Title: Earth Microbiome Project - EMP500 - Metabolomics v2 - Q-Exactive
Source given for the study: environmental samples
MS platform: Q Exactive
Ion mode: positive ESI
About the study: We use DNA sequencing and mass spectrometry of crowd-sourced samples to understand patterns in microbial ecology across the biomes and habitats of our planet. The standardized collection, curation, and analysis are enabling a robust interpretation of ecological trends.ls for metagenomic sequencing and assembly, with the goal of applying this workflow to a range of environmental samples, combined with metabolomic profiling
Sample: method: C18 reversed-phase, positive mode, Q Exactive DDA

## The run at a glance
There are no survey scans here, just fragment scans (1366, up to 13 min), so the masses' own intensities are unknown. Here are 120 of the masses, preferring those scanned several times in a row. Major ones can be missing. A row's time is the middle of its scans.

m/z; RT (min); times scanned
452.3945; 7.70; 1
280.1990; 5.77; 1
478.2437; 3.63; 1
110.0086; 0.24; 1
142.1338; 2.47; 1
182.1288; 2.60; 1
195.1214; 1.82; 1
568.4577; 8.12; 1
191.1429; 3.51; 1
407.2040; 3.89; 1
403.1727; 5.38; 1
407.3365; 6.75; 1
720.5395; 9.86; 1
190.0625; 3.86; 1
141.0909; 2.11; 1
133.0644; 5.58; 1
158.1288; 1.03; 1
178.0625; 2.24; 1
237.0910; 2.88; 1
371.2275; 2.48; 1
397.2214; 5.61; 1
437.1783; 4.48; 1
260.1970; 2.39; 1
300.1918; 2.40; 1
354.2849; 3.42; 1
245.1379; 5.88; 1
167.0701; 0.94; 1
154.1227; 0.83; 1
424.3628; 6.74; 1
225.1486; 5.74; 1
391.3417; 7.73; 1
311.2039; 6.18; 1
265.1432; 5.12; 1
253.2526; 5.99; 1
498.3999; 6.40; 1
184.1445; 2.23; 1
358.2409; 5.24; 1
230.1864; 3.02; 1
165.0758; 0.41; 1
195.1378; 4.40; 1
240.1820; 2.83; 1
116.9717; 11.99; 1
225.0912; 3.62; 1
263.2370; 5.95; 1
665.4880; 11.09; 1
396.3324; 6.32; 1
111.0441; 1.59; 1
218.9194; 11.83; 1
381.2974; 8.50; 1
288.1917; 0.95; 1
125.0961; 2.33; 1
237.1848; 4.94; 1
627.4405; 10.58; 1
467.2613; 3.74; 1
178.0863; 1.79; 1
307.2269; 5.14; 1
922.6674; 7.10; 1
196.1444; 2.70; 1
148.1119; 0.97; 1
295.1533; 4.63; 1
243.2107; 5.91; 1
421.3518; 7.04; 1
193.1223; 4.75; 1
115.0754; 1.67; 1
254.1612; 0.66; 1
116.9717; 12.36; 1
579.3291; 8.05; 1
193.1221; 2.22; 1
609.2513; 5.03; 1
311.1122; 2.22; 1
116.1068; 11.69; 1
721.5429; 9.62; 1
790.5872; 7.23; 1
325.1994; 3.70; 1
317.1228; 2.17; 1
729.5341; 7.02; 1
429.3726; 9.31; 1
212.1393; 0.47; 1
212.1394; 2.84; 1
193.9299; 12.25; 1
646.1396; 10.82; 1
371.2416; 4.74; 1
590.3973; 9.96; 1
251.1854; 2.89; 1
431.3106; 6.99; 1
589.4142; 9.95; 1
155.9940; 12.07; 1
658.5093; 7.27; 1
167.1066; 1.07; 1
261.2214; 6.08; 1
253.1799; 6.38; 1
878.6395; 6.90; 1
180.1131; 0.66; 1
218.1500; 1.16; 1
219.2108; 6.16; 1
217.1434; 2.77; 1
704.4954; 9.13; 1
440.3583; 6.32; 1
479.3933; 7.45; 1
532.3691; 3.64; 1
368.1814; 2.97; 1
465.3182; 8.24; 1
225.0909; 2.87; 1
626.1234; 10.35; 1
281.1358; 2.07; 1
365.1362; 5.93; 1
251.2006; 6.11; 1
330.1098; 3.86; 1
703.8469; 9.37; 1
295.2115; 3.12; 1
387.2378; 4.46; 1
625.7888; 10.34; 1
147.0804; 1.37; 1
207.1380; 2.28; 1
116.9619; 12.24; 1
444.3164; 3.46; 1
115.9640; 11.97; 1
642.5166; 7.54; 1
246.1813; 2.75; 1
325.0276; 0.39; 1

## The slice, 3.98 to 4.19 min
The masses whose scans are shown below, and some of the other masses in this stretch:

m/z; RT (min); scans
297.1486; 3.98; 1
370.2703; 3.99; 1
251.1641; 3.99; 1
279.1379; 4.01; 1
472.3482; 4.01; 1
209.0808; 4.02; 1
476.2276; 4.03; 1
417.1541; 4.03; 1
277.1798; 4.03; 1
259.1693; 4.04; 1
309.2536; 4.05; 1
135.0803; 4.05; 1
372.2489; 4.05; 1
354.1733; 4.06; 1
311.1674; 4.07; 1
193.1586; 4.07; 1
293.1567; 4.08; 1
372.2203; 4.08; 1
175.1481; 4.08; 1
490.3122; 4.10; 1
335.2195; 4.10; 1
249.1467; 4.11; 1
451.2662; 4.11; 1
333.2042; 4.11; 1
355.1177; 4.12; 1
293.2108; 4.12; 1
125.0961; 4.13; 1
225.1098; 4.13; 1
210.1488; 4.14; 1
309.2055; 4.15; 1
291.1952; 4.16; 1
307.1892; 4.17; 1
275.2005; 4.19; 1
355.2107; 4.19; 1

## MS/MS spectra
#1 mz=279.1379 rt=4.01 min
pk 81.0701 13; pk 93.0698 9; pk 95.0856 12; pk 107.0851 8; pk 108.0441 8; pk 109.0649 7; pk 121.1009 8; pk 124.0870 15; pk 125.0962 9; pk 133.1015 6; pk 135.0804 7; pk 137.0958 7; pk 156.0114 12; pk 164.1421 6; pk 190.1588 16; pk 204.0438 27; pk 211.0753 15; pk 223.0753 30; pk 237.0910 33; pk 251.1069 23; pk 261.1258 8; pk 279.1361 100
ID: Neutral losses: C2H4 to 251.1069, C3H6 to 237.0910, C4H8 to 223.0753, C5H8 to 211.0753. By mass alone: 135.0804 C9H11O+, 133.1015 C10H13+, 125.0962 C8H13O+, 124.0870 C6H10N3+, 121.1009 C9H13+, 109.0649 C7H9O+, 107.0851 C8H11+, 95.0856 C7H11+, 93.0698 C7H9+, 81.0701 C6H9+. No formula scored well. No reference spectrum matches.

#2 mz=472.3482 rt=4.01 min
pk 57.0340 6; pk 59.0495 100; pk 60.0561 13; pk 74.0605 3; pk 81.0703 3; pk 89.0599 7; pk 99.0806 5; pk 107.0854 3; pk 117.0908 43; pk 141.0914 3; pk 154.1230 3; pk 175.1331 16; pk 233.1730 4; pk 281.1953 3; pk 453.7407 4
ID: By mass alone: 117.0908 C6H13O2+, 89.0599 C4H9O2+, 59.0495 C3H7O+, 57.0340 C3H5O+. No formula scored well. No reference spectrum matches.

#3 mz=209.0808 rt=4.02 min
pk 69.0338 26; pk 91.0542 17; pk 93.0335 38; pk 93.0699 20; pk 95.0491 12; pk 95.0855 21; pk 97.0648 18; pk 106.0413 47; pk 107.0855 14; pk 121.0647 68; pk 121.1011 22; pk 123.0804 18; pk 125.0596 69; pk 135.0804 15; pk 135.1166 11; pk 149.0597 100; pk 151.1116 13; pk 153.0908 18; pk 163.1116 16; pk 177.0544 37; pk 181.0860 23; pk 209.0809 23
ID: Ion formula C11H13O4+; adduct and structure open.
Assigned peaks: 209.0809 precursor; 181.0860 C10H13O3+ loss of CO; 177.0544 C10H9O3+ loss of CH4O; 153.0908 C9H13O2+ loss of C2O2; 149.0597 C9H9O2+ loss of C2H4O2; 135.0804 C9H11O+ loss of C2H2O3; 125.0596 C7H9O2+ loss of C4H4O2; 123.0804 C8H11O+ loss of C3H2O3; 121.1011 C9H13+ loss of C2O4; 121.0647 C8H9O+ loss of C3H4O3; 107.0855 C8H11+; 106.0413 C7H6O+•; 97.0648 C6H9O+; 95.0855 C7H11+; 95.0491 C6H7O+; 93.0699 C7H9+; 93.0335 C6H5O+; 91.0542 C7H7+; 69.0338 C4H5O+

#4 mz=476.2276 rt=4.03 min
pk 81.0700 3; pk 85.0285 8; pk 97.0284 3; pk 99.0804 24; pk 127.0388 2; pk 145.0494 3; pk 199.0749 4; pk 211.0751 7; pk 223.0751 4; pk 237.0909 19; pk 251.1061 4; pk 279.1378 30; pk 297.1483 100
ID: C25H34NO8+; most likely C25H30O8 as [M+NH4]+. No structure assigned.
Structure candidates for C25H30O8 [M+NH4]+, most likely first: O=C1CCCCc2ccc(O)c(c2)-c2cc(ccc2OC2OC(CO)C(O)C(O)C2O)CC1, p=0.14; O=C1CCCCc2ccc(OC3OC(CO)C(O)C(O)C3O)c(c2)Oc2ccc(cc2)CC1, p=0.11; other, p=0.75
Assigned peaks: 297.1483 C19H21O3+; 279.1378 C19H19O2+; 237.0909 C16H13O2+; 223.0751 C15H11O2+; 211.0751 C14H11O2+; 99.0804 C6H11O+; 85.0285 C4H5O2+

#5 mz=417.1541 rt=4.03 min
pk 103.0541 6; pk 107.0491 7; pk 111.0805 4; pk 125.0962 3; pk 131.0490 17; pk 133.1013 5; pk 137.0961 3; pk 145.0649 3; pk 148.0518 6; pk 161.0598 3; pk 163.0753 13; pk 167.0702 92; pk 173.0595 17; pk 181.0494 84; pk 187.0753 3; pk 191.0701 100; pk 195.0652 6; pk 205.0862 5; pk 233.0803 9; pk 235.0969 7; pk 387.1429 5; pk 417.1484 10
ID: Ion formula C22H25O8+; adduct and structure open. Class: Furanoid lignans.
Assigned peaks: 387.1429 C21H23O7+ loss of CH2O; 235.0969 C13H15O4+; 233.0803 C13H13O4+; 205.0862 C12H13O3+; 195.0652 C10H11O4+; 191.0701 C11H11O3+; 181.0494 C9H9O4+; 173.0595 C11H9O2+; 167.0702 C9H11O3+; 163.0753 C10H11O2+; 133.1013 C10H13+; 131.0490 C9H7O+; 107.0491 C7H7O+; 103.0541 C8H7+

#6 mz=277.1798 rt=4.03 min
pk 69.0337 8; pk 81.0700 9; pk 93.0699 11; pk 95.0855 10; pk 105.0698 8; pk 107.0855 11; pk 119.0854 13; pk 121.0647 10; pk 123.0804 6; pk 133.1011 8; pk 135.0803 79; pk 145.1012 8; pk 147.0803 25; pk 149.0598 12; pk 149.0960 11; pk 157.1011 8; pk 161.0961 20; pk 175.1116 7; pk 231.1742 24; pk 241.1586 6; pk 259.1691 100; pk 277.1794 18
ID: Ion formula C17H25O3+; adduct and structure open.
Assigned peaks: 277.1794 precursor; 259.1691 C17H23O2+ loss of H2O; 241.1586 C17H21O+ loss of 2 H2O; 231.1742 C16H23O+ loss of CH2O2; 175.1116 C12H15O+; 161.0961 C11H13O+; 157.1011 C12H13+; 149.0960 C10H13O+; 149.0598 C9H9O2+; 147.0803 C10H11O+; 145.1012 C11H13+; 135.0803 C9H11O+; 133.1011 C10H13+; 123.0804 C8H11O+; 121.0647 C8H9O+; 119.0854 C9H11+; 107.0855 C8H11+; 105.0698 C8H9+; 95.0855 C7H11+; 93.0699 C7H9+; 81.0700 C6H9+; 69.0337 C4H5O+

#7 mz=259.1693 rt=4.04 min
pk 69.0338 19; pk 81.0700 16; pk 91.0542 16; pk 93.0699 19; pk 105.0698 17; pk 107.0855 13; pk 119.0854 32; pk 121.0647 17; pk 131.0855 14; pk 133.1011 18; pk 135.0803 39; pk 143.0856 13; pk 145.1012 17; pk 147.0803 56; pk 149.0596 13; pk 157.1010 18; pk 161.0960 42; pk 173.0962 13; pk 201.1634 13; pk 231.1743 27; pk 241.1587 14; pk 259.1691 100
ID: Ion formula C17H23O2+; adduct and structure open.
Assigned peaks: 259.1691 precursor; 241.1587 C17H21O+ loss of H2O; 231.1743 C16H23O+ loss of CO; 201.1634 C15H21+ loss of C2H2O2; 173.0962 C12H13O+ loss of C5H10O; 161.0960 C11H13O+ loss of C6H10O; 157.1010 C12H13+; 149.0596 C9H9O2+; 147.0803 C10H11O+; 145.1012 C11H13+; 143.0856 C11H11+; 135.0803 C9H11O+; 133.1011 C10H13+; 131.0855 C10H11+; 121.0647 C8H9O+; 119.0854 C9H11+; 107.0855 C8H11+; 105.0698 C8H9+; 93.0699 C7H9+; 91.0542 C7H7+; 81.0700 C6H9+; 69.0338 C4H5O+

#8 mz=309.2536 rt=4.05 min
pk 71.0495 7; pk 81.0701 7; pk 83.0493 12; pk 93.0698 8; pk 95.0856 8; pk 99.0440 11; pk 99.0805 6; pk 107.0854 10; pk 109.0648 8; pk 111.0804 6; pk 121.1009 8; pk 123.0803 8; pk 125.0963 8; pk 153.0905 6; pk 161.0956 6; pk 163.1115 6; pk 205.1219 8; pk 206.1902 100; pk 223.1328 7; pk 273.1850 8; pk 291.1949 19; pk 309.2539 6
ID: Best ion formula, uncertain: C18H33N2O2+.
Assigned peaks: 309.2539 precursor; 206.1902 C14H24N+; 163.1115 C11H15O+; 161.0956 C11H13O+; 153.0905 C9H13O2+; 125.0963 C8H13O+; 123.0803 C8H11O+; 121.1009 C9H13+; 111.0804 C7H11O+; 109.0648 C7H9O+; 107.0854 C8H11+; 99.0805 C6H11O+; 99.0440 C5H7O2+; 95.0856 C7H11+; 93.0698 C7H9+; 83.0493 C5H7O+; 81.0701 C6H9+; 71.0495 C4H7O+

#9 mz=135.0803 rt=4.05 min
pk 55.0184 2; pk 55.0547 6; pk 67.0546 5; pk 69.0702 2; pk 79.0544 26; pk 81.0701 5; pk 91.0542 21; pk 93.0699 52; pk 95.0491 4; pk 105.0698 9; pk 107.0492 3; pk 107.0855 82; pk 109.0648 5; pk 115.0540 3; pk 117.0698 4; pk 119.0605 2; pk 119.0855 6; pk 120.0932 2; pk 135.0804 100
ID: Ion formula C9H11O+; adduct and structure open.
Assigned peaks: 135.0804 precursor; 117.0698 C9H9+ loss of H2O; 109.0648 C7H9O+ loss of C2H2; 107.0855 C8H11+ loss of CO; 105.0698 C8H9+ loss of CH2O; 95.0491 C6H7O+ loss of C3H4; 93.0699 C7H9+ loss of C2H2O; 91.0542 C7H7+ loss of C2H4O; 81.0701 C6H9+ loss of C3H2O; 79.0544 C6H7+ loss of C3H4O; 67.0546 C5H7+ loss of C4H4O; 55.0547 C4H7+ loss of C5H4O

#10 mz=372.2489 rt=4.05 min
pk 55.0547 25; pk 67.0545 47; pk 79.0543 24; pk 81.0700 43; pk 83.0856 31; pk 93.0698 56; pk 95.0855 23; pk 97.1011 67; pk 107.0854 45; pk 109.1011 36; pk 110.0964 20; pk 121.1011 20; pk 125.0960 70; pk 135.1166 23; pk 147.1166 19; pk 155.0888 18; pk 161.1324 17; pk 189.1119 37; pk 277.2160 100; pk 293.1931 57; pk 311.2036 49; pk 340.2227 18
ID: Neutral losses: CH4O to 340.2227. By mass alone: 161.1324 C12H17+, 147.1166 C11H15+, 135.1166 C10H15+, 125.0960 C8H13O+, 121.1011 C9H13+, 110.0964 C7H12N+, 109.1011 C8H13+, 107.0854 C8H11+, 97.1011 C7H13+, 95.0855 C7H11+, 93.0698 C7H9+, 83.0856 C6H11+, 81.0700 C6H9+, 79.0543 C6H7+, 67.0545 C5H7+, 55.0547 C4H7+. Ranked ion formulas (unconfirmed): C18H34N3O5+ 0.15. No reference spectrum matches.

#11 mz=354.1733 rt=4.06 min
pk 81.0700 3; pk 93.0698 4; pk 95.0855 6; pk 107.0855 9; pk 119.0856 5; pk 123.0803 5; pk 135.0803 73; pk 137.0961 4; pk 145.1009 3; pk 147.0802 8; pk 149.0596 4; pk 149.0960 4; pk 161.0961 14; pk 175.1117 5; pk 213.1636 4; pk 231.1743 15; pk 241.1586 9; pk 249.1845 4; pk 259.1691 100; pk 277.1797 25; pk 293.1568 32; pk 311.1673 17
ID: Ion formula C18H28NO4S+; adduct and structure open.
Assigned peaks: 311.1673 C17H27O3S+ loss of HNCO; 293.1568 C17H25O2S+ loss of CH3NO2; 277.1797 C17H25O3+ loss of CH3NOS; 259.1691 C17H23O2+ loss of CH5NO2S; 249.1845 C16H25O2+; 241.1586 C17H21O+; 231.1743 C16H23O+; 175.1117 C12H15O+; 161.0961 C11H13O+; 149.0960 C10H13O+; 149.0596 C9H9O2+; 147.0802 C10H11O+; 135.0803 C9H11O+; 123.0803 C8H11O+; 119.0856 C9H11+; 107.0855 C8H11+; 95.0855 C7H11+; 93.0698 C7H9+

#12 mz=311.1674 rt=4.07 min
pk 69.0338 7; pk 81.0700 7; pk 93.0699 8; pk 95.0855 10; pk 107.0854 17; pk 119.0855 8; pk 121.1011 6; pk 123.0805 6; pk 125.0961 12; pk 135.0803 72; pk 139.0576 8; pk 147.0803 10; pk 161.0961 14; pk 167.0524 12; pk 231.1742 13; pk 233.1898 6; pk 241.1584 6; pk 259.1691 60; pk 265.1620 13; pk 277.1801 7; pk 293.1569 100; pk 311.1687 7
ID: Best ion formula, uncertain: C17H27O3S+.
Assigned peaks: 311.1687 precursor; 293.1569 C17H25O2S+ loss of H2O; 277.1801 C17H25O3+ loss of H2S; 265.1620 C16H25OS+ loss of CH2O2; 259.1691 C17H23O2+; 241.1584 C17H21O+; 233.1898 C16H25O+ loss of CH2O2S; 231.1742 C16H23O+ loss of CH4O2S; 167.0524 C9H11OS+; 161.0961 C11H13O+; 147.0803 C10H11O+; 139.0576 C8H11S+; 135.0803 C9H11O+; 125.0961 C8H13O+; 123.0805 C8H11O+; 121.1011 C9H13+; 119.0855 C9H11+; 107.0854 C8H11+; 95.0855 C7H11+; 93.0699 C7H9+; 81.0700 C6H9+; 69.0338 C4H5O+

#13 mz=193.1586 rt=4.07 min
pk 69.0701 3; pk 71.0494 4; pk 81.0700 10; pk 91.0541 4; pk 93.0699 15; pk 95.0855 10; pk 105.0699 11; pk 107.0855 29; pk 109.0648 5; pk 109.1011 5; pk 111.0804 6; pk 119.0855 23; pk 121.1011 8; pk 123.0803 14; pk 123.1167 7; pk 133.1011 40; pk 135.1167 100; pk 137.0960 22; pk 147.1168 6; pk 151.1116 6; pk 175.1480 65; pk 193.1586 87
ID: C13H21O+; most likely C13H20O as [M+H]+. No structure assigned.
Structure candidates for C13H20O [M+H]+, most likely first: Ionone, CC(=O)C=CC1C(C)=CCCC1(C)C, p=0.07; 1-(3-methyl-6-prop-1-en-2-ylcyclohex-2-en-1-yl)propan-2-one, C=C(C)C1CCC(C)=CC1CC(C)=O, p=0.05; pseudoionone, CC(=O)C=CC=C(C)CCC=C(C)C, p=0.04; other, p=0.84
Assigned peaks: 193.1586 precursor; 175.1480 C13H19+ loss of H2O; 151.1116 C10H15O+ loss of C3H6; 147.1168 C11H15+ loss of C2H6O; 137.0960 C9H13O+ loss of C4H8; 135.1167 C10H15+ loss of C3H6O; 133.1011 C10H13+ loss of C3H8O; 123.1167 C9H15+ loss of C4H6O; 123.0803 C8H11O+ loss of C5H10; 121.1011 C9H13+ loss of C4H8O; 119.0855 C9H11+ loss of C4H10O; 111.0804 C7H11O+ loss of C6H10; 109.1011 C8H13+ loss of C5H8O; 109.0648 C7H9O+ loss of C6H12; 107.0855 C8H11+ loss of C5H10O; 105.0699 C8H9+ loss of C5H12O; 95.0855 C7H11+ loss of C6H10O; 93.0699 C7H9+; 81.0700 C6H9+; 71.0494 C4H7O+

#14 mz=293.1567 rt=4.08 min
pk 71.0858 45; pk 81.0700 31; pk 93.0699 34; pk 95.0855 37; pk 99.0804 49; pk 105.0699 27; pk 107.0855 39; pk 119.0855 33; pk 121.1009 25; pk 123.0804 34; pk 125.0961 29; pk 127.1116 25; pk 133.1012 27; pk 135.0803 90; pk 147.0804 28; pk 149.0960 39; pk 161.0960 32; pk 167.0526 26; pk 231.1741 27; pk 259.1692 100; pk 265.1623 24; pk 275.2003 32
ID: Best ion formula, uncertain: C17H25O2S+. This ion alone may not settle the call.
Assigned peaks: 265.1623 C16H25OS+ loss of CO; 259.1692 C17H23O2+ loss of H2S; 231.1741 C16H23O+ loss of CH2OS; 167.0526 C9H11OS+; 161.0960 C11H13O+; 149.0960 C10H13O+; 147.0804 C10H11O+; 135.0803 C9H11O+; 133.1012 C10H13+; 127.1116 C8H15O+; 125.0961 C8H13O+; 123.0804 C8H11O+; 121.1009 C9H13+; 119.0855 C9H11+; 107.0855 C8H11+; 105.0699 C8H9+; 99.0804 C6H11O+; 95.0855 C7H11+; 93.0699 C7H9+; 81.0700 C6H9+; 71.0858 C5H11+

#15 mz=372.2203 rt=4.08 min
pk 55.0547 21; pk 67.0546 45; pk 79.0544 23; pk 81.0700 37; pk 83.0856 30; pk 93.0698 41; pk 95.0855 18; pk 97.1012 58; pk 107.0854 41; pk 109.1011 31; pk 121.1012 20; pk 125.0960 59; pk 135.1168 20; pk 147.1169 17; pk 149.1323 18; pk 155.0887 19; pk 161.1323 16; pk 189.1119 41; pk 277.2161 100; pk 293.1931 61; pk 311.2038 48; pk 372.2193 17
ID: C19H34NO4S+ fits the precursor's mass; [M+H]+ of C19H33NO4S. Structure not assigned.
Assigned peaks: 372.2193 precursor; 311.2038 C18H31O2S+ loss of CH3NO2; 293.1931 C18H29OS+ loss of CH5NO3; 277.2161 C18H29O2+ loss of CH5NO2S; 189.1119 C9H17O4+; 161.1323 C12H17+; 155.0887 C9H15S+; 149.1323 C11H17+; 147.1169 C11H15+; 135.1168 C10H15+; 125.0960 C8H13O+; 121.1012 C9H13+; 109.1011 C8H13+; 107.0854 C8H11+; 97.1012 C7H13+; 95.0855 C7H11+; 93.0698 C7H9+; 83.0856 C6H11+; 81.0700 C6H9+; 79.0544 C6H7+; 67.0546 C5H7+; 55.0547 C4H7+

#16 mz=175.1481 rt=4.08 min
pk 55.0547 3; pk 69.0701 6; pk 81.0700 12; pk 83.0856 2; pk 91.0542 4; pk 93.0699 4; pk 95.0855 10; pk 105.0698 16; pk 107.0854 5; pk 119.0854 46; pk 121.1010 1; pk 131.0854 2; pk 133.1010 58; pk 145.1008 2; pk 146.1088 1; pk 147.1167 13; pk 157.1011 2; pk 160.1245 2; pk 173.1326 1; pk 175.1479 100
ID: Comes out with scan 13, and together they fit one molecule, C13H20O, as [M+H]+ there and [M+H-H2O]+ here. So this ion is probably C13H19+.
Assigned peaks: 175.1479 precursor; 147.1167 C11H15+ loss of C2H4; 133.1010 C10H13+ loss of C3H6; 119.0854 C9H11+ loss of C4H8; 107.0854 C8H11+ loss of C5H8; 105.0698 C8H9+ loss of C5H10; 95.0855 C7H11+ loss of C6H8; 93.0699 C7H9+ loss of C6H10; 91.0542 C7H7+ loss of C6H12; 81.0700 C6H9+ loss of C7H10; 69.0701 C5H9+; 55.0547 C4H7+

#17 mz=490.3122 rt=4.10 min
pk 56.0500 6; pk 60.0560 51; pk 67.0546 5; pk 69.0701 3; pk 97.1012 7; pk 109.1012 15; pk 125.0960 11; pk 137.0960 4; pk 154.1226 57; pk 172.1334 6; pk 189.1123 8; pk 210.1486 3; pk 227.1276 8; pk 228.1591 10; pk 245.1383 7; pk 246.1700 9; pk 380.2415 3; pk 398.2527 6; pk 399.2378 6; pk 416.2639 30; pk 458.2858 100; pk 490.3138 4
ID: C23H44N3O8+; most likely C23H43N3O8 as [M+H]+. No structure assigned.
Assigned peaks: 490.3138 precursor; 458.2858 C22H40N3O7+ loss of CH4O; 416.2639 C21H38NO7+ loss of C2H6N2O; 399.2378 C21H35O7+ loss of C2H9N3O; 398.2527 C21H36NO6+ loss of C2H8N2O2; 246.1700 C12H24NO4+; 245.1383 C12H21O5+; 228.1591 C12H22NO3+; 227.1276 C12H19O4+; 189.1123 C9H17O4+; 172.1334 C9H18NO2+; 154.1226 C9H16NO+; 125.0960 C8H13O+; 109.1012 C8H13+; 97.1012 C7H13+; 67.0546 C5H7+; 56.0500 C3H6N+

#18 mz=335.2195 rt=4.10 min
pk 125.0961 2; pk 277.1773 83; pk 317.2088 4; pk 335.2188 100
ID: C18H32NaO4+; most likely C18H32O4 as [M+Na]+. No structure assigned.
Assigned peaks: 335.2188 precursor; 317.2088 C18H30NaO3+ loss of H2O; 277.1773 C15H26NaO3+ loss of C3H6O

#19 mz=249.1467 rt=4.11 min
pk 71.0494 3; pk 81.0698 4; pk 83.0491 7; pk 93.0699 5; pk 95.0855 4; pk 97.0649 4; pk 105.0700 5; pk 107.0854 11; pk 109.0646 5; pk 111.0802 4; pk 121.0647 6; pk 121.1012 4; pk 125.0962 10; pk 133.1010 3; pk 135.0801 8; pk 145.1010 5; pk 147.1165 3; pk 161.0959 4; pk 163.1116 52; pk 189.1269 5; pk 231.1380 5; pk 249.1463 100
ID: By mass alone: 163.1116 C11H15O+, 147.1165 C11H15+, 145.1010 C11H13+, 135.0801 C9H11O+, 133.1010 C10H13+, 125.0962 C8H13O+, 121.1012 C9H13+, 121.0647 C8H9O+, 111.0802 C7H11O+, 109.0646 C7H9O+, 107.0854 C8H11+, 105.0700 C8H9+, 97.0649 C6H9O+, 95.0855 C7H11+, 93.0699 C7H9+, 83.0491 C5H7O+, 81.0698 C6H9+, 71.0494 C4H7O+. No formula scored well. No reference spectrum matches.

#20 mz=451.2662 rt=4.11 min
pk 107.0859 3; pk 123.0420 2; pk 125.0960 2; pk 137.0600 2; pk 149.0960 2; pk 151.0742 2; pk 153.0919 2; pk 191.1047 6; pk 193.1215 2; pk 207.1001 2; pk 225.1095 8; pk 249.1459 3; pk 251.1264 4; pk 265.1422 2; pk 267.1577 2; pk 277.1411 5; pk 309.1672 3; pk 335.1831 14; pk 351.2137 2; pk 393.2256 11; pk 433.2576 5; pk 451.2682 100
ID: Best ion formula, uncertain: C23H40NaO7+.
Structure candidates for C23H40O7 [M+Na]+, most likely first: ethyl homononactyl nonactate, CCOC(=O)C(C)C1CCC(CC(CC)OC(=O)C(C)C2CCC(CC(C)O)O2)O1, p=0.09; CCCC(O)C(C)C1CCC(C(C)C(=O)OC(C)CC2CCC(C(C)C(=O)O)O2)O1 (in silico), p=0.04; CCCC(OC(=O)C(C)C1CCC(CC(C)O)O1)C(C)C1CCC(C(C)C(=O)O)O1 (in silico), p=0.03; other, p=0.84
Assigned peaks: 451.2682 precursor; 393.2256 C20H34NaO6+ loss of C3H6O; 351.2137 C18H32NaO5+; 335.1831 C17H28NaO5+; 309.1672 C15H26NaO5+; 277.1411 C14H22NaO4+; 249.1459 C13H22NaO3+; 225.1095 C10H18NaO4+; 193.1215 C12H17O2+; 191.1047 C10H16NaO2+; 153.0919 C9H13O2+; 149.0960 C10H13O+; 137.0600 C8H9O2+; 125.0960 C8H13O+; 123.0420 C5H8NaO2+; 107.0859 C8H11+

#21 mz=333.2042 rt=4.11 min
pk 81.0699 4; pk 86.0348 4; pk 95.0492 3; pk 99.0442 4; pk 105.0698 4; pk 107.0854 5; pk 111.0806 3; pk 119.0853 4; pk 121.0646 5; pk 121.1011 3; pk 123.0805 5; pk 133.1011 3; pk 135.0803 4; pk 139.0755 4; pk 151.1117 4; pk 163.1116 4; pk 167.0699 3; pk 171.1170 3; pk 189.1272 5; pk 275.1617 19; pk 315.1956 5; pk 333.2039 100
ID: Best ion formula, uncertain: C18H30NaO4+. A better scan would help confirm this.
Assigned peaks: 333.2039 precursor; 275.1617 C15H24NaO3+ loss of C3H6O; 189.1272 C13H17O+; 171.1170 C13H15+; 167.0699 C9H11O3+; 163.1116 C11H15O+; 151.1117 C10H15O+; 139.0755 C8H11O2+; 135.0803 C9H11O+; 133.1011 C10H13+; 123.0805 C8H11O+; 121.1011 C9H13+; 121.0646 C8H9O+; 119.0853 C9H11+; 111.0806 C7H11O+; 107.0854 C8H11+; 105.0698 C8H9+; 99.0442 C5H7O2+; 95.0492 C6H7O+; 81.0699 C6H9+

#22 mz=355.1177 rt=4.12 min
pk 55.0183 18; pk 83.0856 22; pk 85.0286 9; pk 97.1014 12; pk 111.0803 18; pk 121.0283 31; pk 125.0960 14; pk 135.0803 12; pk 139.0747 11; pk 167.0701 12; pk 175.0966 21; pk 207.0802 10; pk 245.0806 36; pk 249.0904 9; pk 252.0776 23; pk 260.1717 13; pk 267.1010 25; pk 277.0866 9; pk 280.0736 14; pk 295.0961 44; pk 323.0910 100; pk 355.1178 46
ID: C20H19O6+; most likely C20H18O6 as [M+H]+. No structure assigned.
Assigned peaks: 355.1178 precursor; 323.0910 C19H15O5+ loss of CH4O; 295.0961 C18H15O4+ loss of C2H4O2; 280.0736 C17H12O4+•; 277.0866 C18H13O3+ loss of C2H6O3; 267.1010 C17H15O3+ loss of C3H4O3; 252.0776 C16H12O3+•; 249.0904 C17H13O2+; 245.0806 C14H13O4+; 207.0802 C15H11O+; 167.0701 C9H11O3+; 139.0747 C8H11O2+; 135.0803 C9H11O+; 125.0960 C8H13O+; 121.0283 C7H5O2+; 111.0803 C7H11O+; 85.0286 C4H5O2+; 83.0856 C6H11+; 55.0183 C3H3O+

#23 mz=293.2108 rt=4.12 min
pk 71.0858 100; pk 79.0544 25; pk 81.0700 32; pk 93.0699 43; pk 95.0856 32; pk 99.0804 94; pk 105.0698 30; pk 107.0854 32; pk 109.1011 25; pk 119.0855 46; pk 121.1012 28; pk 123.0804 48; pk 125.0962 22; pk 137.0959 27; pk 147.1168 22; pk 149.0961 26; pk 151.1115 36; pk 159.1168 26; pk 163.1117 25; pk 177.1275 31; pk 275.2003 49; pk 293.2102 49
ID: Ion formula C18H29O3+; adduct and structure open.
Assigned peaks: 293.2102 precursor; 275.2003 C18H27O2+ loss of H2O; 177.1275 C12H17O+; 163.1117 C11H15O+; 159.1168 C12H15+; 151.1115 C10H15O+; 149.0961 C10H13O+; 147.1168 C11H15+; 137.0959 C9H13O+; 125.0962 C8H13O+; 123.0804 C8H11O+; 121.1012 C9H13+; 119.0855 C9H11+; 109.1011 C8H13+; 107.0854 C8H11+; 105.0698 C8H9+; 99.0804 C6H11O+; 95.0856 C7H11+; 93.0699 C7H9+; 81.0700 C6H9+; 79.0544 C6H7+; 71.0858 C5H11+

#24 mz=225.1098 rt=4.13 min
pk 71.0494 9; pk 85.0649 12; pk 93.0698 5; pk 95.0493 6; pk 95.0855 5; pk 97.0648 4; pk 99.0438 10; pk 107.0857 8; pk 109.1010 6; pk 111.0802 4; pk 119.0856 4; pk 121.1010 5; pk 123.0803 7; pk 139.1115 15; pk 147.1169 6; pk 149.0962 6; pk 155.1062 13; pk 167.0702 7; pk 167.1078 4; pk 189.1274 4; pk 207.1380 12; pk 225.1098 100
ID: C10H18NaO4+; most likely C10H18O4 as [M+Na]+. No structure assigned. A better scan would help confirm this.
Assigned peaks: 225.1098 precursor; 155.1062 C9H15O2+ loss of CH3NaO2; 149.0962 C10H13O+; 139.1115 C9H15O+ loss of CH3NaO3; 123.0803 C8H11O+; 121.1010 C9H13+; 119.0856 C9H11+; 111.0802 C7H11O+; 109.1010 C8H13+; 107.0857 C8H11+; 99.0438 C5H7O2+; 97.0648 C6H9O+; 95.0855 C7H11+; 95.0493 C6H7O+; 93.0698 C7H9+; 85.0649 C5H9O+; 71.0494 C4H7O+

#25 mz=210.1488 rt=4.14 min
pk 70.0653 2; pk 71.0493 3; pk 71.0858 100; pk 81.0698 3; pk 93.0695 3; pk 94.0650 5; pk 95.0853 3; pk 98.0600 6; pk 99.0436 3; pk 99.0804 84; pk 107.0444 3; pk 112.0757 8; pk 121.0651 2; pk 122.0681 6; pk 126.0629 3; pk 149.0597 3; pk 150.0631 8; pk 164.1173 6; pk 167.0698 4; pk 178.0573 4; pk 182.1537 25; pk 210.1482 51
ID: Ion formula C12H20NO2+; adduct and structure open.
Assigned peaks: 210.1482 precursor; 182.1537 C11H20NO+ loss of CO; 112.0757 C6H10NO+ loss of C6H10O; 99.0804 C6H11O+; 98.0600 C5H8NO+; 94.0650 C6H8N+; 71.0858 C5H11+

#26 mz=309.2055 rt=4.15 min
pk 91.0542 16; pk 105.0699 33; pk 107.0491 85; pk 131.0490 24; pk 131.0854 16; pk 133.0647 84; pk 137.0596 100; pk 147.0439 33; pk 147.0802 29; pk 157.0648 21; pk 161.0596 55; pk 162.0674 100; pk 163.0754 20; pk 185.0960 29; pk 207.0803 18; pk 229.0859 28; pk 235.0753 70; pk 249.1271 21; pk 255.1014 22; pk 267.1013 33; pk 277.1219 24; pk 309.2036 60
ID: Ranked ion formulas (unconfirmed): C18H29O4+ 0.74. Under C18H29O4+: fragment formulas: 163.0754 C10H11O2+, 161.0596 C10H9O2+, 157.0648 C11H9O+, 147.0802 C10H11O+, 147.0439 C9H7O2+, 137.0596 C8H9O2+, 133.0647 C9H9O+, 131.0854 C10H11+, 131.0490 C9H7O+, 107.0491 C7H7O+, 105.0699 C8H9+, 91.0542 C7H7+. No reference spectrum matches.

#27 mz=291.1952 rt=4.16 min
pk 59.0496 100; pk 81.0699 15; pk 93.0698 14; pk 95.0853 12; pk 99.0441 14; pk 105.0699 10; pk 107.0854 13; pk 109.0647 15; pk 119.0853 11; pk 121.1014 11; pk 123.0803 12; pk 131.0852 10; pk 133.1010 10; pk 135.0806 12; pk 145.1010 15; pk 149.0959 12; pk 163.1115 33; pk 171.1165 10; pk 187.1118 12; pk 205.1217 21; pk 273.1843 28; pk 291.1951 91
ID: Ion formula C18H27O3+; adduct and structure open.
Assigned peaks: 291.1951 precursor; 273.1843 C18H25O2+ loss of H2O; 205.1217 C13H17O2+ loss of C5H10O; 187.1118 C13H15O+; 171.1165 C13H15+; 163.1115 C11H15O+; 149.0959 C10H13O+; 145.1010 C11H13+; 135.0806 C9H11O+; 133.1010 C10H13+; 131.0852 C10H11+; 123.0803 C8H11O+; 121.1014 C9H13+; 119.0853 C9H11+; 109.0647 C7H9O+; 107.0854 C8H11+; 105.0699 C8H9+; 99.0441 C5H7O2+; 95.0853 C7H11+; 93.0698 C7H9+; 81.0699 C6H9+; 59.0496 C3H7O+

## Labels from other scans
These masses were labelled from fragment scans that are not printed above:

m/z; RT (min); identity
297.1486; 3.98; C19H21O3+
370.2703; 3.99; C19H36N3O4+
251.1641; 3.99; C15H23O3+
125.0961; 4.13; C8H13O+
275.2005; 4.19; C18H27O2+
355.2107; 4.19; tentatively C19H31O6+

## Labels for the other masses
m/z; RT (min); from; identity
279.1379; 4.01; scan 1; unknown
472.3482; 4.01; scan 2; unknown
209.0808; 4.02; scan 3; C11H13O4+
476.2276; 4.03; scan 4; probably C25H30O8 [M+NH4]+
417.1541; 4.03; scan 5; C22H25O8+
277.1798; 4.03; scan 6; C17H25O3+
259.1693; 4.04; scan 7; C17H23O2+
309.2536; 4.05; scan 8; tentatively C18H33N2O2+
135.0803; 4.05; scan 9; C9H11O+
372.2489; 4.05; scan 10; unknown
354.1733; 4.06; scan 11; C18H28NO4S+
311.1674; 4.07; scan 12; tentatively C17H27O3S+
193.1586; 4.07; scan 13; probably C13H20O [M+H]+
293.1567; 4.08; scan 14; tentatively C17H25O2S+
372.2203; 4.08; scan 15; probably C19H33NO4S [M+H]+
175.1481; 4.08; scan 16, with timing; probably [M+H-H2O]+ of the molecule that gives 193.1586 (C13H20O)
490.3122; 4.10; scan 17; probably C23H43N3O8 [M+H]+
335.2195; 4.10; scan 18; probably C18H32O4 [M+Na]+
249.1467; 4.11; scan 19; unknown
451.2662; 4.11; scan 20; tentatively C23H40NaO7+
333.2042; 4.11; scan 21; tentatively C18H30NaO4+
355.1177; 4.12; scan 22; probably C20H18O6 [M+H]+
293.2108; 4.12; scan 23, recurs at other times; C18H29O3+ (perhaps background, or a peak's tail)
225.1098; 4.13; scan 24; probably C10H18O4 [M+Na]+
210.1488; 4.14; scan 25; C12H20NO2+
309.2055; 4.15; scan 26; unknown
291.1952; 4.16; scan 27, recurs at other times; C18H27O3+ (perhaps background, or a peak's tail)
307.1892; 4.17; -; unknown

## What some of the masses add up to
- At 4.07 min, 2 masses probably come from one molecule, C13H20O: 193.1586 [M+H]+ and 175.1481 [M+H-H2O]+.